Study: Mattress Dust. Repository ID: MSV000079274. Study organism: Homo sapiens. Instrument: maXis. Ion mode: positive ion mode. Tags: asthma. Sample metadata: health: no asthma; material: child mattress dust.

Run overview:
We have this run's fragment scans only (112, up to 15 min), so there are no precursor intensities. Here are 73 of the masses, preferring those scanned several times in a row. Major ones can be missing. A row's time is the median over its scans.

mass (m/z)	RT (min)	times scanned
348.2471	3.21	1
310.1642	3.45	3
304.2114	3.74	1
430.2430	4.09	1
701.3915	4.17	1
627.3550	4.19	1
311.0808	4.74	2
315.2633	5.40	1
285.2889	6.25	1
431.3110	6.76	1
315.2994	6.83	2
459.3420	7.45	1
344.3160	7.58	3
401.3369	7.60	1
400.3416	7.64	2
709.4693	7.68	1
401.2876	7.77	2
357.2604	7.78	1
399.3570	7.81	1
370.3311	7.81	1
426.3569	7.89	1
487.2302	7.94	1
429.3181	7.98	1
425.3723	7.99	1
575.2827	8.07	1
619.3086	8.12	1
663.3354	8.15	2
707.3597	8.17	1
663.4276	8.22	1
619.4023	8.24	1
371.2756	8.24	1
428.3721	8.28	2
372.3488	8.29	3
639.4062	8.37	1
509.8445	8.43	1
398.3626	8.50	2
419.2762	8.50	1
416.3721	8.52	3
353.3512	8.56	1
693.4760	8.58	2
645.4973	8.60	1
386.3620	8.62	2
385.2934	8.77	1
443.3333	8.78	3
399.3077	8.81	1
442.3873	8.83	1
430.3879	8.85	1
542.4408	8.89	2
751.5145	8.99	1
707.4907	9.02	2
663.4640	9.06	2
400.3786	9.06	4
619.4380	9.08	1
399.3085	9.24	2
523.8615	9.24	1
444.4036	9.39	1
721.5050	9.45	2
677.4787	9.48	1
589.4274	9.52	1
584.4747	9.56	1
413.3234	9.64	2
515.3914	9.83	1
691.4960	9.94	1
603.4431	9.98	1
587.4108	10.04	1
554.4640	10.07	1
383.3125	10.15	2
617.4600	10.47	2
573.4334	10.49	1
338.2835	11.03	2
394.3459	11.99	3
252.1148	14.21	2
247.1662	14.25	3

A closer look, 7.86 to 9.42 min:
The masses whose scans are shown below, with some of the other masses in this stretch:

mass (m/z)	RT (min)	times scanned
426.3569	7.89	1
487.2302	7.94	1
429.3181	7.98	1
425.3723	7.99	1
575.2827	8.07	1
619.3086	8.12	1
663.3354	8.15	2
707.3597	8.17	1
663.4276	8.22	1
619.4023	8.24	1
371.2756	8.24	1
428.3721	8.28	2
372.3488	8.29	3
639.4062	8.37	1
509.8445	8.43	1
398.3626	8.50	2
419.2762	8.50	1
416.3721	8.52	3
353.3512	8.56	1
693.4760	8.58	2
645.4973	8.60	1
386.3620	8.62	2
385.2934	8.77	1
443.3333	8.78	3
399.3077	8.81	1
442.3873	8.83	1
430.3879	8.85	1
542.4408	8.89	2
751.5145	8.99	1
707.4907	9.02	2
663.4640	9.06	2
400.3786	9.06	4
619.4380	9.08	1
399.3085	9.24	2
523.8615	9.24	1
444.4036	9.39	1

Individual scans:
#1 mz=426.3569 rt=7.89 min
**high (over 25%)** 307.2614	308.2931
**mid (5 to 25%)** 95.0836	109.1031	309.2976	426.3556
Best ion formula, uncertain: C25H48NO4+.
Peaks:
  m/z 95.0836 C7H11+
  m/z 307.2614 C20H35O2+
  m/z 308.2931 C20H38NO+
  m/z 426.3556 C25H48NO4+ (precursor)

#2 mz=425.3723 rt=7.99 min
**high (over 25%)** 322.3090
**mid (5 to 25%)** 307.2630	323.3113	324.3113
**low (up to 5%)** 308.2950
Likely CCCCCCCCC=CCCCCCCCC(=O)NCCC[N+](C)(C)CC(=O)O or a close isomer (C25H48N2O3, [M+H]+).
Peaks:
  m/z 307.2630 C20H35O2+
  m/z 308.2950 C20H38NO+
  m/z 322.3090 C21H40NO+

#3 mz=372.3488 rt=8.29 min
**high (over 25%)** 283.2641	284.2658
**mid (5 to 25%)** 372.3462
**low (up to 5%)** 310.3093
[M]+ of C22H46NO3; a weak lead is 2-hexadecanoyloxyethyl-(2-hydroxyethyl)-dimethylazanium, CCCCCCCCCCCCCCCC(=O)OCC[N+](C)(C)CCO or something close to it. Likely class: Organonitrogen compounds.
Peaks:
  m/z 283.2641 C18H35O2+ (loss of C4H11NO)
  m/z 372.3462 C22H46NO3+ (precursor)

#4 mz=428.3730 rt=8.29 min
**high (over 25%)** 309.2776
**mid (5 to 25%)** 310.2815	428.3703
[M]+ of C25H50NO4; a weak lead is CCCCCCCCC=CCCCCCCCC(=O)OCC[N+](C)(CCO)CCO or something close to it.
Peaks:
  m/z 309.2776 C20H37O2+
  m/z 428.3703 C25H50NO4+ (precursor)

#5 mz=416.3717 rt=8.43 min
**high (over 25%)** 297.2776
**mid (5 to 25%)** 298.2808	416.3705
Best ion formula, uncertain: C24H50NO4+.
Possible structures for C24H50NO4 [M]+ (probability):
  0.11 CCCCCCCCCCCCCCCCC(=O)OCC[N+](C)(CCO)CCO (in silico)
  0.89 not listed
Peaks:
  m/z 297.2776 C19H37O2+
  m/z 416.3705 C24H50NO4+ (precursor)

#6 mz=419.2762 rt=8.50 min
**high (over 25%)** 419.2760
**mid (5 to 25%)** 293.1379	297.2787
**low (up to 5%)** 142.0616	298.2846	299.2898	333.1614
Best ion formula, uncertain: C23H40NaO5+. This ion alone may not settle the call.
Peaks:
  m/z 293.1379 C14H22NaO5+
  m/z 297.2787 C19H37O2+
  m/z 419.2760 C23H40NaO5+ (precursor)

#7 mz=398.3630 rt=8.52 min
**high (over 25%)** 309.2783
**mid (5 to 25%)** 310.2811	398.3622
[M]+ of C24H48NO3; a weak lead is CCCCCCCCC=CCCCCCCCC(=O)OCC[N+](C)(C)CCO or something close to it. Likely class: Fatty Acyls.
Peaks:
  m/z 309.2783 C20H37O2+ (loss of C4H11NO)
  m/z 398.3622 C24H48NO3+ (precursor)

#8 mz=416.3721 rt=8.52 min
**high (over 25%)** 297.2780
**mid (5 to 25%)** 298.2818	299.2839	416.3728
Best ion formula, uncertain: C24H50NO4+.
Possible structures for C24H50NO4 [M]+ (probability):
  0.11 CCCCCCCCCCCCCCCCC(=O)OCC[N+](C)(CCO)CCO (in silico)
  0.89 not listed
Peaks:
  m/z 297.2780 C19H37O2+
  m/z 416.3728 C24H50NO4+ (precursor)

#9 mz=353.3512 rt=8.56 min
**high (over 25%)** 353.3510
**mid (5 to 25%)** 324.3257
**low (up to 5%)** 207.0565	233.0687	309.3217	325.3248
Composition C22H45N2O+; not identified further. A better scan would help confirm this.
Peaks:
  m/z 324.3257 C21H42NO+ (loss of CH3N)
  m/z 325.3248 C20H41N2O+ (loss of C2H4)
  m/z 353.3510 C22H45N2O+ (precursor)

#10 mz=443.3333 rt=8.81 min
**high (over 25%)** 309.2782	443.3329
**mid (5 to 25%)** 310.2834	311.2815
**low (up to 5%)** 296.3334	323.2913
Best ion formula, uncertain: C23H48NaO6+. This ion alone may not settle the call.

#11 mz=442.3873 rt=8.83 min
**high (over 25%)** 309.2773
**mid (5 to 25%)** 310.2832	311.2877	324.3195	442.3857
Best ion formula, uncertain: C26H52NO4+. A better scan would help confirm this.
Peaks:
  m/z 309.2773 C20H37O2+
  m/z 442.3857 C26H52NO4+ (precursor)

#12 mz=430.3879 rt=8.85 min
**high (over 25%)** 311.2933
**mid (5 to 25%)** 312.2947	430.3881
[M]+ of C25H52NO4; a weak lead is bis(2-hydroxyethyl)-methyl-(2-octadecanoyloxyethyl)azanium, CCCCCCCCCCCCCCCCCC(=O)OCC[N+](C)(CCO)CCO or something close to it.
Peaks:
  m/z 311.2933 C20H39O2+
  m/z 430.3881 C25H52NO4+ (precursor)

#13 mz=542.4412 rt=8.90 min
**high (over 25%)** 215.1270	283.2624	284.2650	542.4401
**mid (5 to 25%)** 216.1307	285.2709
Best ion formula, uncertain: C31H60NO6+.
Possible structures for C31H60NO6 [M]+ (probability):
  0.15 CCCCCCCCCCCCCCCC(=O)OCC[N+](C)(C)CCOC(=O)CCCCCCCC(=O)O (in silico)
  0.85 not listed
Peaks:
  m/z 215.1270 C11H19O4+
  m/z 283.2624 C18H35O2+
  m/z 542.4401 C31H60NO6+ (precursor)

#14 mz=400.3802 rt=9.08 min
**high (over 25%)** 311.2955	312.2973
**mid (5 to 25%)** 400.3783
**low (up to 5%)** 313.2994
[M]+ of C24H50NO3; a weak lead is 2-hydroxyethyl-dimethyl-(2-octadecanoyloxyethyl)azanium, CCCCCCCCCCCCCCCCCC(=O)OCC[N+](C)(C)CCO or something close to it.
Peaks:
  m/z 311.2955 C20H39O2+ (loss of C4H11NO)
  m/z 400.3783 C24H50NO3+ (precursor)

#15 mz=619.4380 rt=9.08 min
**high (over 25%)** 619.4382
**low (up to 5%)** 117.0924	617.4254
Composition C31H64NaO10+; not identified further. This ion alone may not settle the call.

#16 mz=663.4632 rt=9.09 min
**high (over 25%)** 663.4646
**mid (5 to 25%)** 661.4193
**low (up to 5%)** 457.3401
Best ion formula, uncertain: C33H68NaO11+. This ion alone may not settle the call.

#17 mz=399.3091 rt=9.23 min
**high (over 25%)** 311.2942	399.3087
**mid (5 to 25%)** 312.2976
[M+Na]+ of C21H44O5; a weak lead is 2-[2-[2-(2-tridecan-7-yloxyethoxy)ethoxy]ethoxy]ethanol, CCCCCCC(CCCCCC)OCCOCCOCCOCCO or something close to it. Likely class: Organooxygen compounds. This ion alone may not settle the call.
Peaks:
  m/z 311.2942 C20H39O2+
  m/z 399.3087 C21H44NaO5+ (precursor)

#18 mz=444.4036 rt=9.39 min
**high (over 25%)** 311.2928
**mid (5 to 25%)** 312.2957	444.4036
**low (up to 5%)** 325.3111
Best ion formula, uncertain: C26H54NO4+.
Possible structures for C26H54NO4 [M]+ (probability):
  0.11 CCCCCCCCCCCCCCCCCC(=O)OCC[N+](C)(C)CCOCCO (in silico)
  0.89 not listed
Peaks:
  m/z 311.2928 C20H39O2+
  m/z 325.3111 C21H41O2+
  m/z 444.4036 C26H54NO4+ (precursor)

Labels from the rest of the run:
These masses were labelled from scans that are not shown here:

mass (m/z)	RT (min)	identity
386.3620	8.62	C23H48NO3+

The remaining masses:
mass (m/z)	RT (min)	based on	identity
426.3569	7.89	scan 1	tentatively C25H48NO4+
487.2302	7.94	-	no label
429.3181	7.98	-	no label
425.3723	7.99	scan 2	likely CCCCCCCCC=CCCCCCCCC(=O)NCCC[N+](C)(C)CC(=O)O or an isomer, C25H48N2O3 [M+H]+, usually a lab contaminant
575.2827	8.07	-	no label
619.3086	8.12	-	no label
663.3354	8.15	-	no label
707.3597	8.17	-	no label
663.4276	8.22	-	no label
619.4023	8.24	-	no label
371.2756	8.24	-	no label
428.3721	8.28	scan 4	tentatively CCCCCCCCC=CCCCCCCCC(=O)OCC[N+](C)(CCO)CCO or an isomer, C25H50NO4 [M]+, usually a lab contaminant
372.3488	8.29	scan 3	tentatively 2-hexadecanoyloxyethyl-(2-hydroxyethyl)-dimethylazanium or an isomer, C22H46NO3 [M]+
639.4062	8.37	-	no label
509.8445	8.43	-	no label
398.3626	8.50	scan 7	tentatively CCCCCCCCC=CCCCCCCCC(=O)OCC[N+](C)(C)CCO or an isomer, C24H48NO3 [M]+, usually a lab contaminant
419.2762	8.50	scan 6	tentatively C23H40NaO5+
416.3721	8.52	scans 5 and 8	tentatively C24H50NO4+
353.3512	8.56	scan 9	probably C22H45N2O+
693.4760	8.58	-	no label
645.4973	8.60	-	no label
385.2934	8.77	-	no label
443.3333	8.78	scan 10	tentatively C23H48NaO6+
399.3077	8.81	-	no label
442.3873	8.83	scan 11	tentatively C26H52NO4+
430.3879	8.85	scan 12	tentatively bis(2-hydroxyethyl)-methyl-(2-octadecanoyloxyethyl)azanium or an isomer, C25H52NO4 [M]+, usually a lab contaminant
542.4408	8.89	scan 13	tentatively C31H60NO6+
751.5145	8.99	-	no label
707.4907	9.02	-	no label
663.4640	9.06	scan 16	tentatively C33H68NaO11+
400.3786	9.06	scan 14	tentatively 2-hydroxyethyl-dimethyl-(2-octadecanoyloxyethyl)azanium or an isomer, C24H50NO3 [M]+, usually a lab contaminant
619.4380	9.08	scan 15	probably C31H64NaO10+
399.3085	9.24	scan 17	tentatively 2-[2-[2-(2-tridecan-7-yloxyethoxy)ethoxy]ethoxy]ethanol or an isomer, C21H44O5 [M+Na]+, usually a lab contaminant
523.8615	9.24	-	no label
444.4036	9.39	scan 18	tentatively C26H54NO4+